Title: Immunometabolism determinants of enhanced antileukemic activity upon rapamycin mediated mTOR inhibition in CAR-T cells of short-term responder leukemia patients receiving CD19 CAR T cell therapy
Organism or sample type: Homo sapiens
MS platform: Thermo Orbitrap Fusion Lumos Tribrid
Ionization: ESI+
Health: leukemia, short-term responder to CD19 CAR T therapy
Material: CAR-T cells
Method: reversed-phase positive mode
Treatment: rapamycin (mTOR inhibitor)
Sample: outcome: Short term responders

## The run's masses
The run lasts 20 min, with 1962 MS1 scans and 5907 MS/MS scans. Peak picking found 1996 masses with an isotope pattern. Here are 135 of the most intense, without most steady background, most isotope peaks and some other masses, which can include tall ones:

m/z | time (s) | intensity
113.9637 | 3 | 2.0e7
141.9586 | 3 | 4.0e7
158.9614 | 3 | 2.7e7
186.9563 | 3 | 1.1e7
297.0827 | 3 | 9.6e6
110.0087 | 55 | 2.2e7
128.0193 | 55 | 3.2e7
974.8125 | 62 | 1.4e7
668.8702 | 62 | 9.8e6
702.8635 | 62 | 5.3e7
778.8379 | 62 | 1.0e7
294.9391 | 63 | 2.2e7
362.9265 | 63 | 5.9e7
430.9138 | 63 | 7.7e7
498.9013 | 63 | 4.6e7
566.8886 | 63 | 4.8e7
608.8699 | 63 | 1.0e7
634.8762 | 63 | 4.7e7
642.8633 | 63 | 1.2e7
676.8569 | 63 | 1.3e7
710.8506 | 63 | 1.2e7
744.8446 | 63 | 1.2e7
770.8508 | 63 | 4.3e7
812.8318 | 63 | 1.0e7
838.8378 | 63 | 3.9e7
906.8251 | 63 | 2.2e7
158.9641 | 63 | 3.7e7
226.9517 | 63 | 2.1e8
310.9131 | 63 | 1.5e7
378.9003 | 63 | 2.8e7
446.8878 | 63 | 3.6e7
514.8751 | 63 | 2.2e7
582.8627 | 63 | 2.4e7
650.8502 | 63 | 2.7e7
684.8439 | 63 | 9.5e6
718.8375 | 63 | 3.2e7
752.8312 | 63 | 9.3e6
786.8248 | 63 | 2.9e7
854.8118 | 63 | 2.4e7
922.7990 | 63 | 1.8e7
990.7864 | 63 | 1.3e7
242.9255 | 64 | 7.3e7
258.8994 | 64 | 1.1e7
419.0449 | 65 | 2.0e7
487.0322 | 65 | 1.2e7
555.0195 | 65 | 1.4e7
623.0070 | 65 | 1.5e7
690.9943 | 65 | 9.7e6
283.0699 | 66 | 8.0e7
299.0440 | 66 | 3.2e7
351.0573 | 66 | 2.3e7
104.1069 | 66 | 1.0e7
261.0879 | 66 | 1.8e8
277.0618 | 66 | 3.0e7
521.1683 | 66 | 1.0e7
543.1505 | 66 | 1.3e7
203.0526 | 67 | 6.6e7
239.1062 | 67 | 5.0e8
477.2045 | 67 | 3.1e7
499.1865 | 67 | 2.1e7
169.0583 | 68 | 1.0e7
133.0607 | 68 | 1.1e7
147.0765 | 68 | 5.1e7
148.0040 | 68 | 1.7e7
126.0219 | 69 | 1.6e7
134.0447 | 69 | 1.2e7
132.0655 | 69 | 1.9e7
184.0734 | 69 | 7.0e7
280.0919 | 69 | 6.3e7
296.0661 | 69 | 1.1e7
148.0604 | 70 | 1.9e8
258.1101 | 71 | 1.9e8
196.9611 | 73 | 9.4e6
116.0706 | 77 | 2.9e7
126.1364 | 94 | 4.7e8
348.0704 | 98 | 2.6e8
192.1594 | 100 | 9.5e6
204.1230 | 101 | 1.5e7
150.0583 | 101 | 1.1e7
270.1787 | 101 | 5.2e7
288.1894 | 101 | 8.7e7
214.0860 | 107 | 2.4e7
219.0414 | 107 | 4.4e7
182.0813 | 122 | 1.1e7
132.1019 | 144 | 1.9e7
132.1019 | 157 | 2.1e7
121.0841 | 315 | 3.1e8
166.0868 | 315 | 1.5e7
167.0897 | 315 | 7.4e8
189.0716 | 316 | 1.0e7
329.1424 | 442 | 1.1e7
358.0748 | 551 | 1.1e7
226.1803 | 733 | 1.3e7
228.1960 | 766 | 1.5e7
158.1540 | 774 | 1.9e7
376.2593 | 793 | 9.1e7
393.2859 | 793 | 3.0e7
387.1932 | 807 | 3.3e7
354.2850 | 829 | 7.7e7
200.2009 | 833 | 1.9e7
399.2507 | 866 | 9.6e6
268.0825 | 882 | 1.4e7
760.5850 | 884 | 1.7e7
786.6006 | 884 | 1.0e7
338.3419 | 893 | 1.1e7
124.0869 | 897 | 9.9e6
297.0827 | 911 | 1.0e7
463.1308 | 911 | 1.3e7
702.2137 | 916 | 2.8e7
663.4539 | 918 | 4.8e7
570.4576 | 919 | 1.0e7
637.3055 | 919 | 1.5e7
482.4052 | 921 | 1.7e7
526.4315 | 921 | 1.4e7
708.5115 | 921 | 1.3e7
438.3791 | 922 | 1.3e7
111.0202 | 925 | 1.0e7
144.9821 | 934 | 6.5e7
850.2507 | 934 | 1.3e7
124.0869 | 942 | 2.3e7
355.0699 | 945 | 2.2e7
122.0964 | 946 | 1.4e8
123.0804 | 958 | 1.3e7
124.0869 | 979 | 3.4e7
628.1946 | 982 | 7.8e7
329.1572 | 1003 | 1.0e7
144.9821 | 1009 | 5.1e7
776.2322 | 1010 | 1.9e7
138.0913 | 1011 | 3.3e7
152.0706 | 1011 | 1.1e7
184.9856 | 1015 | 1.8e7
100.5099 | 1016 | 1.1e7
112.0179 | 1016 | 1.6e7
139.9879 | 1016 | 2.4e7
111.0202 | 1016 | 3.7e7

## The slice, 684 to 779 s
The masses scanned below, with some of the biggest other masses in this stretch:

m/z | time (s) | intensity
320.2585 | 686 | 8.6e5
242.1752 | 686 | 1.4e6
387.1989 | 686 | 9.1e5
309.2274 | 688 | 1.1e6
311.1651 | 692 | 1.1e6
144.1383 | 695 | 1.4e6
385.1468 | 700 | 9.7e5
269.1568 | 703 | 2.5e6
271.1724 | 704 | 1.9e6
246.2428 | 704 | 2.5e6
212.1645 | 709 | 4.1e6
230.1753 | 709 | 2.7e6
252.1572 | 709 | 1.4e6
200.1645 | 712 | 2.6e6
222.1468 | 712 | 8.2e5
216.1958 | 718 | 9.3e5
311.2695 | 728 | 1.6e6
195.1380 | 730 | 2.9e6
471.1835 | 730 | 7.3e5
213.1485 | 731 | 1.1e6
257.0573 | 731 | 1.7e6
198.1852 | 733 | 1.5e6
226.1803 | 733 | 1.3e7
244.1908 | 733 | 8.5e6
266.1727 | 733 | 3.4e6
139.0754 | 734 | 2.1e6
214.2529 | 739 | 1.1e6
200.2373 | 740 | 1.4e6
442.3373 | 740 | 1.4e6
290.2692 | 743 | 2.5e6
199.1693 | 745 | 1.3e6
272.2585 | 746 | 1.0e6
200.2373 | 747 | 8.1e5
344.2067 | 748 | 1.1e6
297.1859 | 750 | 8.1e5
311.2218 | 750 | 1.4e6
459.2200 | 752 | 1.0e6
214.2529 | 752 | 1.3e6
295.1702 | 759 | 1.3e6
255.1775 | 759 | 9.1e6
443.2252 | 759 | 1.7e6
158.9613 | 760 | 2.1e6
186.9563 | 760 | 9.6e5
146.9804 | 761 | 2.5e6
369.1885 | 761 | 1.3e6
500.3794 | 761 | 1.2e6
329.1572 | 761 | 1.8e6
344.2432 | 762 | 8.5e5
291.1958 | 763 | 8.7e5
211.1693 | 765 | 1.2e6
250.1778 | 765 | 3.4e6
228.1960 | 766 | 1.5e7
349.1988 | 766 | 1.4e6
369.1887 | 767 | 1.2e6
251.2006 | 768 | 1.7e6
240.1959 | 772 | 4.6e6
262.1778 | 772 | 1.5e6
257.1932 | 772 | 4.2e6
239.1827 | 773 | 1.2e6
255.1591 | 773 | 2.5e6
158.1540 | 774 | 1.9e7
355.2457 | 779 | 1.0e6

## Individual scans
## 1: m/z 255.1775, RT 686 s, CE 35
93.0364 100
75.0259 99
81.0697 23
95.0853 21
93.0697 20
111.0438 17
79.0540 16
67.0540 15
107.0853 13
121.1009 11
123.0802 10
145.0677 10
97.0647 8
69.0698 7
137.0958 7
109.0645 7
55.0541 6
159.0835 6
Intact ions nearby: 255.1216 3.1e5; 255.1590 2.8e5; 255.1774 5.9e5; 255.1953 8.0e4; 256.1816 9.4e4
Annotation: Formula candidates: C15H27OS+, score 0.52. If C15H27OS+: peaks explained: 159.0835 C8H15OS+, 145.0677 C7H13OS+, 137.0958 C9H13O+, 123.0802 C8H11O+, 121.1009 C9H13+, 109.0645 C7H9O+, 107.0853 C8H11+, 97.0647 C6H9O+, 95.0853 C7H11+, 93.0697 C7H9+, 93.0364 C3H9OS+, 81.0697 C6H9+, 79.0540 C6H7+, 75.0259 C3H7S+, 69.0698 C5H9+, 67.0540 C5H7+, 55.0541 C4H7+. The spectrum may be mixed.

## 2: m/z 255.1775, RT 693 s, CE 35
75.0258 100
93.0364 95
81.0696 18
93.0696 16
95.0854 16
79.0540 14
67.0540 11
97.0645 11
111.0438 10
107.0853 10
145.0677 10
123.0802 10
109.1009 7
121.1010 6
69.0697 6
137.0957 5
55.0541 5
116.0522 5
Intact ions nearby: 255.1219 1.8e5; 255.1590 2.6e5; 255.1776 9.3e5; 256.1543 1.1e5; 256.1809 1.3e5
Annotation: Formula candidates: C15H27OS+, score 0.56. If C15H27OS+: fragment formulas: 145.0677 C7H13OS+, 137.0957 C9H13O+, 123.0802 C8H11O+, 121.1010 C9H13+, 109.1009 C8H13+, 107.0853 C8H11+, 97.0645 C6H9O+, 95.0854 C7H11+, 93.0696 C7H9+, 93.0364 C3H9OS+, 81.0696 C6H9+, 79.0540 C6H7+, 75.0258 C3H7S+, 69.0697 C5H9+, 67.0540 C5H7+, 55.0541 C4H7+.

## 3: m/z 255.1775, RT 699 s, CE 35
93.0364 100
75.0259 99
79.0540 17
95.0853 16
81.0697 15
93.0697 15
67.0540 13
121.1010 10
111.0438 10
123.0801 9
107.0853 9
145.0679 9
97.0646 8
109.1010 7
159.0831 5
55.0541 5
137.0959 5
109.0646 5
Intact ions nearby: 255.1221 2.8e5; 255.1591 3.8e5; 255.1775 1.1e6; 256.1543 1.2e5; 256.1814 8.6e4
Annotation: Formula candidates: C15H27OS+, score 0.81. If C15H27OS+: assigned ions: 159.0831 C8H15OS+, 145.0679 C7H13OS+, 137.0959 C9H13O+, 123.0801 C8H11O+, 121.1010 C9H13+, 109.1010 C8H13+, 109.0646 C7H9O+, 107.0853 C8H11+, 97.0646 C6H9O+, 95.0853 C7H11+, 93.0697 C7H9+, 93.0364 C3H9OS+, 81.0697 C6H9+, 79.0540 C6H7+, 75.0259 C3H7S+, 67.0540 C5H7+, 55.0541 C4H7+.

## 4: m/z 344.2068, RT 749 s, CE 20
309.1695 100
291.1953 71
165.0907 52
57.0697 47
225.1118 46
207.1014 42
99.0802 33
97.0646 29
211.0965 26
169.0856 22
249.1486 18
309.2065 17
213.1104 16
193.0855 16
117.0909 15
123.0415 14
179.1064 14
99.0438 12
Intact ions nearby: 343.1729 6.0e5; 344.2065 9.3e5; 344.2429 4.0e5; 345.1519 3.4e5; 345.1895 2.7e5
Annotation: Ion C17H30NO6+, likely [M+NH4]+ of C17H26O6; structure open.
Fragment ions: m/z 57.0697 C4H9+; m/z 97.0646 C6H9O+; m/z 99.0438 C5H7O2+; m/z 99.0802 C6H11O+; m/z 117.0909 C6H13O2+; m/z 165.0907 C10H13O2+; m/z 169.0856 C9H13O3+; m/z 179.1064 C11H15O2+; m/z 211.0965 C11H15O4+; m/z 225.1118 C12H17O4+; m/z 249.1486 C15H21O3+; m/z 309.1695 C17H25O5+

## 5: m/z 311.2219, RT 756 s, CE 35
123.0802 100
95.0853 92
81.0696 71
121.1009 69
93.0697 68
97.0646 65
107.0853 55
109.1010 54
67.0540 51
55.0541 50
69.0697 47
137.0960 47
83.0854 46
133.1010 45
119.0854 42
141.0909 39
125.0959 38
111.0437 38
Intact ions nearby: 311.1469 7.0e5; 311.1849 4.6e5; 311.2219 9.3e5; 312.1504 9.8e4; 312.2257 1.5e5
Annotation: Ion C18H31O4+, likely [M+H]+ of C18H30O4; structure open.
Fragment ions: m/z 55.0541 C4H7+; m/z 67.0540 C5H7+; m/z 69.0697 C5H9+; m/z 81.0696 C6H9+; m/z 83.0854 C6H11+; m/z 93.0697 C7H9+; m/z 95.0853 C7H11+; m/z 97.0646 C6H9O+; m/z 107.0853 C8H11+; m/z 109.1010 C8H13+; m/z 111.0437 C6H7O2+; m/z 119.0854 C9H11+; m/z 121.1009 C9H13+; m/z 123.0802 C8H11O+; m/z 125.0959 C8H13O+; m/z 133.1010 C10H13+; m/z 137.0960 C9H13O+; m/z 141.0909 C8H13O2+
Possible structures for C18H30O4 [M+H]+ (probability): Sterebin A, CC(=O)C=CC1C(C)(O)C(O)C(O)C2C(C)(C)CCCC21C: 0.32; CCC1=C(C)CCC2(O1)OC(C(C)C(=O)OC)C(C)CC2C: 0.10; COC(=O)C=CC(C)=CCC(O)C(C)=CCCC(C)C(C)O: 0.04; Hatermadioxin A, CCC=CC(CC)CC1(CC)C=C(CC)C(CC(=O)O)OO1: 0.04; not listed: 0.50

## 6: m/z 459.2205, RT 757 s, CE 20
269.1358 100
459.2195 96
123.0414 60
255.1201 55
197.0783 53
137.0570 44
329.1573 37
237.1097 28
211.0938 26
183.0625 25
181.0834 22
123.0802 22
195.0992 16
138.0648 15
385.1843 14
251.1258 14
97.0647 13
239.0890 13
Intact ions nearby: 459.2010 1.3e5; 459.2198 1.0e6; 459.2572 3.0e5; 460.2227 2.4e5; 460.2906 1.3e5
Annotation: Ion formula probably C20H36NaO10+.
Fragment ions: m/z 97.0647 C6H9O+; m/z 123.0414 C5H8NaO2+; m/z 123.0802 C8H11O+; m/z 137.0570 C6H10NaO2+; m/z 181.0834 C8H14NaO3+; m/z 183.0625 C7H12NaO4+; m/z 195.0992 C9H16NaO3+; m/z 197.0783 C8H14NaO4+; m/z 211.0938 C9H16NaO4+; m/z 237.1097 C11H18NaO4+; m/z 239.0890 C10H16NaO5+; m/z 251.1258 C12H20NaO4+; m/z 255.1201 C11H20NaO5+; m/z 269.1358 C12H22NaO5+; m/z 329.1573 C14H26NaO7+; m/z 385.1843 C19H29O8+; m/z 459.2195 precursor

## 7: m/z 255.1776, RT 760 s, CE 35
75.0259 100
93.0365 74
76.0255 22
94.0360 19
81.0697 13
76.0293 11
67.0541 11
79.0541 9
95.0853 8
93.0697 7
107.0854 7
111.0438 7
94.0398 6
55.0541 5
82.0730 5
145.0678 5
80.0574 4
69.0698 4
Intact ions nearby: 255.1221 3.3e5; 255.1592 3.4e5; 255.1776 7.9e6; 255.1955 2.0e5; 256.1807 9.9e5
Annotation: Formula candidates: C15H27OS+, score 0.60. If C15H27OS+: assigned ions: 145.0678 C7H13OS+, 107.0854 C8H11+, 95.0853 C7H11+, 93.0697 C7H9+, 93.0365 C3H9OS+, 81.0697 C6H9+, 79.0541 C6H7+, 75.0259 C3H7S+, 67.0541 C5H7+, 55.0541 C4H7+.

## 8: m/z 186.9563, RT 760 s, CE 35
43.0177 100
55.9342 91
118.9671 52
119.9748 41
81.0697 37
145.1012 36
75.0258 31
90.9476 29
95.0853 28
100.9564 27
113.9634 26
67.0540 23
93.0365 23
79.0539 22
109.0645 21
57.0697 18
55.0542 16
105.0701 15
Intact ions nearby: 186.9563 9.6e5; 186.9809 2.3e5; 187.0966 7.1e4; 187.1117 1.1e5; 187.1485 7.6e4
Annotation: Likely iron adduct ion: FeC4H5NO4+.

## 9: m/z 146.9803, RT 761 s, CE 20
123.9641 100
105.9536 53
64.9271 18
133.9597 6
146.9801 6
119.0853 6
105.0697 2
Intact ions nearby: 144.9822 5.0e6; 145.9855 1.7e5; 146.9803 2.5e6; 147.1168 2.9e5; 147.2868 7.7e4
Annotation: Reads as inorganic or metal-containing ion.

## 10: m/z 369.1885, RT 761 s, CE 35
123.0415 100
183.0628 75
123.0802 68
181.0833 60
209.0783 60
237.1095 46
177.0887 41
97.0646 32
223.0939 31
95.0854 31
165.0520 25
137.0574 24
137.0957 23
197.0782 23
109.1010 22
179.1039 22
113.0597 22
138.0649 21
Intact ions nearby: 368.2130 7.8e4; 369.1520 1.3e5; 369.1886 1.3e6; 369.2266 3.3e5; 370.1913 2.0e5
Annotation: Ion C17H30NaO7+, likely [M+Na]+ of C17H30O7; structure open.
Fragment ions: m/z 95.0854 C7H11+; m/z 97.0646 C6H9O+; m/z 109.1010 C8H13+; m/z 113.0597 C6H9O2+; m/z 123.0415 C5H8NaO2+; m/z 123.0802 C8H11O+; m/z 137.0574 C6H10NaO2+; m/z 137.0957 C9H13O+; m/z 165.0520 C7H10NaO3+; m/z 177.0887 C9H14NaO2+; m/z 179.1039 C9H16NaO2+; m/z 181.0833 C8H14NaO3+; m/z 183.0628 C7H12NaO4+; m/z 197.0782 C8H14NaO4+; m/z 209.0783 C9H14NaO4+; m/z 223.0939 C10H16NaO4+; m/z 237.1095 C11H18NaO4+

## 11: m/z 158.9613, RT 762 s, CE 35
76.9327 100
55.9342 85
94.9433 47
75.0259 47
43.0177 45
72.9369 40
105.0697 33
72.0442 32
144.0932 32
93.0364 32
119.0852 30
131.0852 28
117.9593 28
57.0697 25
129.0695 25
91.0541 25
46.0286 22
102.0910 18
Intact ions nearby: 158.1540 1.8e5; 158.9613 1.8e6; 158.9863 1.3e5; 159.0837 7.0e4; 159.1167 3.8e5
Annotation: Reads as salt cluster ion. This scan alone may not settle the call.

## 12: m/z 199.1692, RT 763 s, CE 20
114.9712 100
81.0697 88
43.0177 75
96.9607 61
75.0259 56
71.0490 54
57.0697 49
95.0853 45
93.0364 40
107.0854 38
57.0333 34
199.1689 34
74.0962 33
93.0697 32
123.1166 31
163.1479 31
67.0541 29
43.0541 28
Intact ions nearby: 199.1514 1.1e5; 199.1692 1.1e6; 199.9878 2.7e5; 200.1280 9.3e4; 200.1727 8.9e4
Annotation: Ion C12H23O2+, likely [M+H]+ of C12H22O2; structure open.
Fragment ions: m/z 43.0177 C2H3O+; m/z 43.0541 C3H7+; m/z 57.0333 C3H5O+; m/z 57.0697 C4H9+; m/z 67.0541 C5H7+; m/z 71.0490 C4H7O+; m/z 81.0697 C6H9+; m/z 93.0697 C7H9+; m/z 95.0853 C7H11+; m/z 107.0854 C8H11+; m/z 123.1166 C9H15+; m/z 163.1479 C12H19+; m/z 199.1689 precursor

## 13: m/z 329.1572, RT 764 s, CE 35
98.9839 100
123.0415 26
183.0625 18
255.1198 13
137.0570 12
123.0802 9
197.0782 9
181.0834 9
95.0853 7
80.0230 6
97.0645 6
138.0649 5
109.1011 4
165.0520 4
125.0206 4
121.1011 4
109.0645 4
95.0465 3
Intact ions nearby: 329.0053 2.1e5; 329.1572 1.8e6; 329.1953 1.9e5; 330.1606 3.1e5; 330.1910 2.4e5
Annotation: Ion formula probably C14H26NaO7+. The call may need more than this one scan.
Fragment ions: m/z 95.0853 C7H11+; m/z 97.0645 C6H9O+; m/z 109.1011 C8H13+; m/z 123.0415 C5H8NaO2+; m/z 123.0802 C8H11O+; m/z 125.0206 C4H6NaO3+; m/z 137.0570 C6H10NaO2+; m/z 165.0520 C7H10NaO3+; m/z 181.0834 C8H14NaO3+; m/z 183.0625 C7H12NaO4+; m/z 197.0782 C8H14NaO4+; m/z 255.1198 C11H20NaO5+

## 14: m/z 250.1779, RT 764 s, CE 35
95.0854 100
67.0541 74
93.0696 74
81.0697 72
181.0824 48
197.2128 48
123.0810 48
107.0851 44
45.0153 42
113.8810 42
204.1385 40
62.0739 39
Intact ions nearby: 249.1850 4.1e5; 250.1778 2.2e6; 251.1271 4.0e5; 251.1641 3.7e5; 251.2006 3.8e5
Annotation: The ion is C13H25NNaO2+. Another ion of the same compound would help confirm this.
Fragment ions: m/z 67.0541 C5H7+; m/z 81.0697 C6H9+; m/z 93.0696 C7H9+; m/z 95.0854 C7H11+; m/z 107.0851 C8H11+; m/z 123.0810 C8H11O+

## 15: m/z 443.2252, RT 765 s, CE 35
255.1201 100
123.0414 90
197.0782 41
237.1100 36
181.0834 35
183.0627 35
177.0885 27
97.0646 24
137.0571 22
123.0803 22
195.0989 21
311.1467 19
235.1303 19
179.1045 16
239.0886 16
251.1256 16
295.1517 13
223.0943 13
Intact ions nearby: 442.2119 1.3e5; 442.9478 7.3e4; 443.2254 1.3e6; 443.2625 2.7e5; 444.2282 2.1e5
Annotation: Ion C20H36NaO9+, likely [M+Na]+ of C20H36O9; structure open.
Fragment ions: m/z 97.0646 C6H9O+; m/z 123.0414 C5H8NaO2+; m/z 123.0803 C8H11O+; m/z 137.0571 C6H10NaO2+; m/z 177.0885 C9H14NaO2+; m/z 179.1045 C9H16NaO2+; m/z 181.0834 C8H14NaO3+; m/z 183.0627 C7H12NaO4+; m/z 195.0989 C9H16NaO3+; m/z 197.0782 C8H14NaO4+; m/z 223.0943 C10H16NaO4+; m/z 235.1303 C12H20NaO3+; m/z 237.1100 C11H18NaO4+; m/z 239.0886 C10H16NaO5+; m/z 251.1256 C12H20NaO4+; m/z 255.1201 C11H20NaO5+; m/z 295.1517 C14H24NaO5+; m/z 311.1467 C14H24NaO6+

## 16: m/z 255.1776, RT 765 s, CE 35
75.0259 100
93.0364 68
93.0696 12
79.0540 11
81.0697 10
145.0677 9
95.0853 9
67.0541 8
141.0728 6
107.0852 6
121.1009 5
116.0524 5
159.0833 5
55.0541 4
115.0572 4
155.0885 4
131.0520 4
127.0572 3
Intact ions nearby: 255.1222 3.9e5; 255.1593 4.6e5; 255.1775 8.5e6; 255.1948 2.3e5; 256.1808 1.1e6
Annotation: Formula candidates: C15H27OS+, score 0.88. If C15H27OS+: assigned product ions: 159.0833 C8H15OS+, 145.0677 C7H13OS+, 141.0728 C8H13S+, 121.1009 C9H13+, 107.0852 C8H11+, 95.0853 C7H11+, 93.0696 C7H9+, 93.0364 C3H9OS+, 81.0697 C6H9+, 79.0540 C6H7+, 75.0259 C3H7S+, 67.0541 C5H7+.

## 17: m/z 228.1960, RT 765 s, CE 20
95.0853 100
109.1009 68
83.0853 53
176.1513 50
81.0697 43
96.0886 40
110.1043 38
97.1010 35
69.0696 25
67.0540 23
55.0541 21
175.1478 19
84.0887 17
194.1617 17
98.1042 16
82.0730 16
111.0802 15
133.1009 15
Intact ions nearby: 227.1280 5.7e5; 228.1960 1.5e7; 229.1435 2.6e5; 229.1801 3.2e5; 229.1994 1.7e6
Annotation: The ion is C13H26NO2+.
Fragment ions: m/z 55.0541 C4H7+; m/z 67.0540 C5H7+; m/z 69.0696 C5H9+; m/z 81.0697 C6H9+; m/z 83.0853 C6H11+; m/z 95.0853 C7H11+; m/z 97.1010 C7H13+; m/z 109.1009 C8H13+; m/z 111.0802 C7H11O+; m/z 133.1009 C10H13+; m/z 175.1478 C13H19+

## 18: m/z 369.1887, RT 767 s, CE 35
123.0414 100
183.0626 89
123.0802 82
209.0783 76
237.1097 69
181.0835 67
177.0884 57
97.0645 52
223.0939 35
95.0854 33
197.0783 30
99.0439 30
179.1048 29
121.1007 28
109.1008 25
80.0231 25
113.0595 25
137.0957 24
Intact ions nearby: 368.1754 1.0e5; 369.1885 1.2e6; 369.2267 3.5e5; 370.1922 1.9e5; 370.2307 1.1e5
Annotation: Ion C17H30NaO7+, likely [M+Na]+ of C17H30O7; structure open.
Fragment ions: m/z 95.0854 C7H11+; m/z 97.0645 C6H9O+; m/z 99.0439 C5H7O2+; m/z 109.1008 C8H13+; m/z 113.0595 C6H9O2+; m/z 121.1007 C9H13+; m/z 123.0414 C5H8NaO2+; m/z 123.0802 C8H11O+; m/z 137.0957 C9H13O+; m/z 177.0884 C9H14NaO2+; m/z 179.1048 C9H16NaO2+; m/z 181.0835 C8H14NaO3+; m/z 183.0626 C7H12NaO4+; m/z 197.0783 C8H14NaO4+; m/z 209.0783 C9H14NaO4+; m/z 223.0939 C10H16NaO4+; m/z 237.1097 C11H18NaO4+

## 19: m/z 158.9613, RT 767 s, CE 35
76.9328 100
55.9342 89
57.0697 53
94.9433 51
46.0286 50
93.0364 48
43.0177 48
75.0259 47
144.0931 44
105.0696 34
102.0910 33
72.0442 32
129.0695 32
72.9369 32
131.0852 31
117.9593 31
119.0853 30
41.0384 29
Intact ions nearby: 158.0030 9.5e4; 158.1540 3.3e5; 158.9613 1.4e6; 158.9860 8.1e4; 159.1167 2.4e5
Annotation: Reads as salt cluster ion. This scan alone may not settle the call.

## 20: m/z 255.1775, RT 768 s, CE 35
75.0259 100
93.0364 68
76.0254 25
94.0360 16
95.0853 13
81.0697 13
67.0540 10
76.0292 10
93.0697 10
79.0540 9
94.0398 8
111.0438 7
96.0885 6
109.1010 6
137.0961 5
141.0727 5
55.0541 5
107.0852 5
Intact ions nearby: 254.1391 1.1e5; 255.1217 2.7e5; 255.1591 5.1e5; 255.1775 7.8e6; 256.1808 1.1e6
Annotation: Formula candidates: C15H27OS+, score 0.59. If C15H27OS+: peaks explained: 141.0727 C8H13S+, 137.0961 C9H13O+, 109.1010 C8H13+, 107.0852 C8H11+, 95.0853 C7H11+, 93.0697 C7H9+, 93.0364 C3H9OS+, 81.0697 C6H9+, 79.0540 C6H7+, 75.0259 C3H7S+, 67.0540 C5H7+, 55.0541 C4H7+.

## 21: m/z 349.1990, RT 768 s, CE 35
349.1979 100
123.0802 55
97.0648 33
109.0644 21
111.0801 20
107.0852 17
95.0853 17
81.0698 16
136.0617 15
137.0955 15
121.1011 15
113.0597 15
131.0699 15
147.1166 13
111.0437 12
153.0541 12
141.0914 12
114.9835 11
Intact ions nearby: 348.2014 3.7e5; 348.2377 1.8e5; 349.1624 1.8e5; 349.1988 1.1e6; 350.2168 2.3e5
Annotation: Ion formula probably C18H30NaO5+. The call may need more than this one scan.
Fragment ions: m/z 81.0698 C6H9+; m/z 95.0853 C7H11+; m/z 97.0648 C6H9O+; m/z 107.0852 C8H11+; m/z 109.0644 C7H9O+; m/z 111.0437 C6H7O2+; m/z 111.0801 C7H11O+; m/z 113.0597 C6H9O2+; m/z 121.1011 C9H13+; m/z 123.0802 C8H11O+; m/z 131.0699 C6H11O3+; m/z 137.0955 C9H13O+; m/z 141.0914 C8H13O2+; m/z 147.1166 C11H15+; m/z 153.0541 C8H9O3+; m/z 349.1979 precursor

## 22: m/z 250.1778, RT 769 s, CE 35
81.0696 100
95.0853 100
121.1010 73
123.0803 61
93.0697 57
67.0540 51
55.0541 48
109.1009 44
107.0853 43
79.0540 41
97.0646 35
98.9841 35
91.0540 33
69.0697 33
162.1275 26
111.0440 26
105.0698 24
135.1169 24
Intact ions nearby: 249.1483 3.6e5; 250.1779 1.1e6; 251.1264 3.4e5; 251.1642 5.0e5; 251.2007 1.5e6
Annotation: Ion C13H25NNaO2+, likely [M+Na]+ of C13H25NO2; structure open. Another ion of the same compound would help confirm this.
Fragment ions: m/z 55.0541 C4H7+; m/z 67.0540 C5H7+; m/z 69.0697 C5H9+; m/z 79.0540 C6H7+; m/z 81.0696 C6H9+; m/z 91.0540 C7H7+; m/z 93.0697 C7H9+; m/z 95.0853 C7H11+; m/z 97.0646 C6H9O+; m/z 105.0698 C8H9+; m/z 107.0853 C8H11+; m/z 109.1009 C8H13+; m/z 111.0440 C6H7O2+; m/z 121.1010 C9H13+; m/z 123.0803 C8H11O+; m/z 135.1169 C10H15+; m/z 162.1275 C11H16N+

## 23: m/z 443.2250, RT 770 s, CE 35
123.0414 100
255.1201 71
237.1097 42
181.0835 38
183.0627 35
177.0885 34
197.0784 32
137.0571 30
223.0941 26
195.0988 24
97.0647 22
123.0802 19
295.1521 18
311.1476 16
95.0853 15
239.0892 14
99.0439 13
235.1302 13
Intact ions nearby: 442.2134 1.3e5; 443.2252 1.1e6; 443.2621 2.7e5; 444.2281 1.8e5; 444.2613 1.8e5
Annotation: Ion C20H36NaO9+, likely [M+Na]+ of C20H36O9; structure open.
Fragment ions: m/z 95.0853 C7H11+; m/z 97.0647 C6H9O+; m/z 99.0439 C5H7O2+; m/z 123.0414 C5H8NaO2+; m/z 123.0802 C8H11O+; m/z 137.0571 C6H10NaO2+; m/z 177.0885 C9H14NaO2+; m/z 181.0835 C8H14NaO3+; m/z 183.0627 C7H12NaO4+; m/z 195.0988 C9H16NaO3+; m/z 197.0784 C8H14NaO4+; m/z 223.0941 C10H16NaO4+; m/z 235.1302 C12H20NaO3+; m/z 237.1097 C11H18NaO4+; m/z 239.0892 C10H16NaO5+; m/z 255.1201 C11H20NaO5+

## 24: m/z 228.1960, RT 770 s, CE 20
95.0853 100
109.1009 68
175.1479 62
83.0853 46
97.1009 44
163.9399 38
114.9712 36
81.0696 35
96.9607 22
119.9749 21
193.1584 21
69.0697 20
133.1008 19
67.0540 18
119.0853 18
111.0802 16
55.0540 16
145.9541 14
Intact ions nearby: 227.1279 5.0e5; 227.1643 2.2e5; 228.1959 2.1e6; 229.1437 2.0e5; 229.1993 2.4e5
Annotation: Appears at about the same time as scan 22, and together they fit one molecule, C13H25NO2, as [M+Na]+ there and [M+H]+ here. So this ion is probably C13H26NO2+.
Fragment ions: m/z 55.0540 C4H7+; m/z 67.0540 C5H7+; m/z 69.0697 C5H9+; m/z 81.0696 C6H9+; m/z 83.0853 C6H11+; m/z 95.0853 C7H11+; m/z 97.1009 C7H13+; m/z 109.1009 C8H13+; m/z 111.0802 C7H11O+; m/z 119.0853 C9H11+; m/z 133.1008 C10H13+; m/z 175.1479 C13H19+; m/z 193.1584 C13H21O+

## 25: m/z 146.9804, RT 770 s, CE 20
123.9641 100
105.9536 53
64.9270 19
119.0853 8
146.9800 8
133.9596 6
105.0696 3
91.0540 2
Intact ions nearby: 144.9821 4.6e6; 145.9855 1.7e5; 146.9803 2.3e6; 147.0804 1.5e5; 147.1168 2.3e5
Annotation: Reads as inorganic or metal-containing ion.

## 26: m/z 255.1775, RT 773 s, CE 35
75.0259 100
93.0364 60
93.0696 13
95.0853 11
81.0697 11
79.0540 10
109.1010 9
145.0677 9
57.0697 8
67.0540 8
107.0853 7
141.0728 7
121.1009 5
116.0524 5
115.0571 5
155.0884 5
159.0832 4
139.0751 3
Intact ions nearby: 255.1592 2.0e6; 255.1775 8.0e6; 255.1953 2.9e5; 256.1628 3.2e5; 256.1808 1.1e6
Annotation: Formula candidates: C15H27OS+, score 0.89. If C15H27OS+: assigned ions: 159.0832 C8H15OS+, 155.0884 C9H15S+, 145.0677 C7H13OS+, 141.0728 C8H13S+, 121.1009 C9H13+, 115.0571 C6H11S+, 109.1010 C8H13+, 107.0853 C8H11+, 95.0853 C7H11+, 93.0696 C7H9+, 93.0364 C3H9OS+, 81.0697 C6H9+, 79.0540 C6H7+, 75.0259 C3H7S+, 67.0540 C5H7+, 57.0697 C4H9+.

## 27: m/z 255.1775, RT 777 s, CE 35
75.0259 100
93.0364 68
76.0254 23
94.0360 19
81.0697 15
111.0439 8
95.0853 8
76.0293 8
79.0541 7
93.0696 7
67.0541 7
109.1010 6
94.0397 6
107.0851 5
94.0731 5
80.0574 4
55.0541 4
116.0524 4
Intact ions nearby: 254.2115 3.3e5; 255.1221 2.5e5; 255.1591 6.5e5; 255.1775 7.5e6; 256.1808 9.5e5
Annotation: Ion formula probably C15H25O3+. What was isolated is the M+2 isotope of that ion.

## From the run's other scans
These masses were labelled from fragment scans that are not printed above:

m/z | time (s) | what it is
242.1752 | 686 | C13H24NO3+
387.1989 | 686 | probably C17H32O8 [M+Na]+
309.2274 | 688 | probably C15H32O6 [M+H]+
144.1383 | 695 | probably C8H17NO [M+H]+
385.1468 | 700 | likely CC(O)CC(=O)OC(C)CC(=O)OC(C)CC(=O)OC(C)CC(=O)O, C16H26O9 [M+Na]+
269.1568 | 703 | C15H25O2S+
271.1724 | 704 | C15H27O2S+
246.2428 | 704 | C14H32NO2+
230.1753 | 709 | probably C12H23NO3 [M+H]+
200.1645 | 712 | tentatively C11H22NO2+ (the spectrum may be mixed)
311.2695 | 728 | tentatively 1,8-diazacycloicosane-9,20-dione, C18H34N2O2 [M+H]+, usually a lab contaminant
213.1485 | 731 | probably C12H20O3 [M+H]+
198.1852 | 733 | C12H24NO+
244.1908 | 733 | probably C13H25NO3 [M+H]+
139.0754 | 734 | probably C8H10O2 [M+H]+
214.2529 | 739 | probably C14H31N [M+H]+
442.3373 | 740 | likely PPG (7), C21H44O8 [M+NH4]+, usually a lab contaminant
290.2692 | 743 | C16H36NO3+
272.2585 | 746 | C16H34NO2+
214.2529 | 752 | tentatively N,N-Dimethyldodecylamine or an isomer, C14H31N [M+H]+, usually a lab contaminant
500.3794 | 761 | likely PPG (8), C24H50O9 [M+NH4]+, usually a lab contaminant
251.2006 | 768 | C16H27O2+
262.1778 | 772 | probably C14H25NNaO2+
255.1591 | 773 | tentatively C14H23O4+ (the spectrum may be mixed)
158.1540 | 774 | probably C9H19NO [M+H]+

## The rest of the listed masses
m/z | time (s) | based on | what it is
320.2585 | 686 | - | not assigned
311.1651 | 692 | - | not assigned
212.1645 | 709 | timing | probably [M+H-H2O]+ of the molecule that gives 230.1753 (C12H23NO3)
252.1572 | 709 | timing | probably [M+Na]+ of the molecule that gives 230.1753 (C12H23NO3)
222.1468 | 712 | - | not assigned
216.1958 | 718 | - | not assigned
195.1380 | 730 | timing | probably [M+H-H2O]+ of the molecule that gives 213.1485 (C12H20O3)
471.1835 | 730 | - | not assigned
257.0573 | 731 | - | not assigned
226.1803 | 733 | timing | probably [M+H-H2O]+ of the molecule that gives 244.1908 (C13H25NO3)
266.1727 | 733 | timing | probably [M+Na]+ of the molecule that gives 244.1908 (C13H25NO3)
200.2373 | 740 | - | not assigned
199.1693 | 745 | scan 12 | probably C12H22O2 [M+H]+
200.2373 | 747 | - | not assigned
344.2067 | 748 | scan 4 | probably C17H26O6 [M+NH4]+
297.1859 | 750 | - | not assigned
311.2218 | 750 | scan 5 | probably C18H30O4 [M+H]+
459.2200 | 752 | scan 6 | tentatively C20H36NaO10+
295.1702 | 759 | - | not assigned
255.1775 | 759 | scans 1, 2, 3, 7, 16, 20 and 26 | not assigned
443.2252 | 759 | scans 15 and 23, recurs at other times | probably C20H36O9 [M+Na]+ (perhaps background, or a peak's tail)
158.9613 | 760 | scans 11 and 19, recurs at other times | probably a salt cluster ion (perhaps background, or a peak's tail)
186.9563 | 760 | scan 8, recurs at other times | probably an iron adduct ion (perhaps background, or a peak's tail)
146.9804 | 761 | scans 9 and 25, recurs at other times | probably an inorganic or metal-containing ion (perhaps background, or a peak's tail)
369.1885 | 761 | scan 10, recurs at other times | probably C17H30O7 [M+Na]+ (perhaps background, or a peak's tail)
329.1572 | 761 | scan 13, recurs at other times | tentatively C14H26NaO7+ (perhaps background, or a peak's tail)
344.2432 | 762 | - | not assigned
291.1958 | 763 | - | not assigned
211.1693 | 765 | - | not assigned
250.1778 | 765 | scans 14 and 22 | probably C13H25NO2 [M+Na]+
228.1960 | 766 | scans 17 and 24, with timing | probably [M+H]+ of the molecule that gives 250.1778 (C13H25NO2)
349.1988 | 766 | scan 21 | tentatively C18H30NaO5+
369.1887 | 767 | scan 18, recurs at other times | probably C17H30O7 [M+Na]+ (perhaps background, or a peak's tail)
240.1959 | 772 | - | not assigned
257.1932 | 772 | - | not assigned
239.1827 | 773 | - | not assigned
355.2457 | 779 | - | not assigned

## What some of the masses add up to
- At 709 s, 3 masses probably come from one molecule, C12H23NO3: 230.1753 [M+H]+, 252.1572 [M+Na]+ and 212.1645 [M+H-H2O]+.
- At 731 s, 2 masses probably come from one molecule, C12H20O3: 213.1485 [M+H]+ and 195.1380 [M+H-H2O]+.
- At 733 s, 3 masses probably come from one molecule, C13H25NO3: 244.1908 [M+H]+, 266.1727 [M+Na]+ and 226.1803 [M+H-H2O]+.
- At 765 s, 2 masses probably come from one molecule, C13H25NO2: 250.1778 [M+Na]+ and 228.1960 [M+H]+.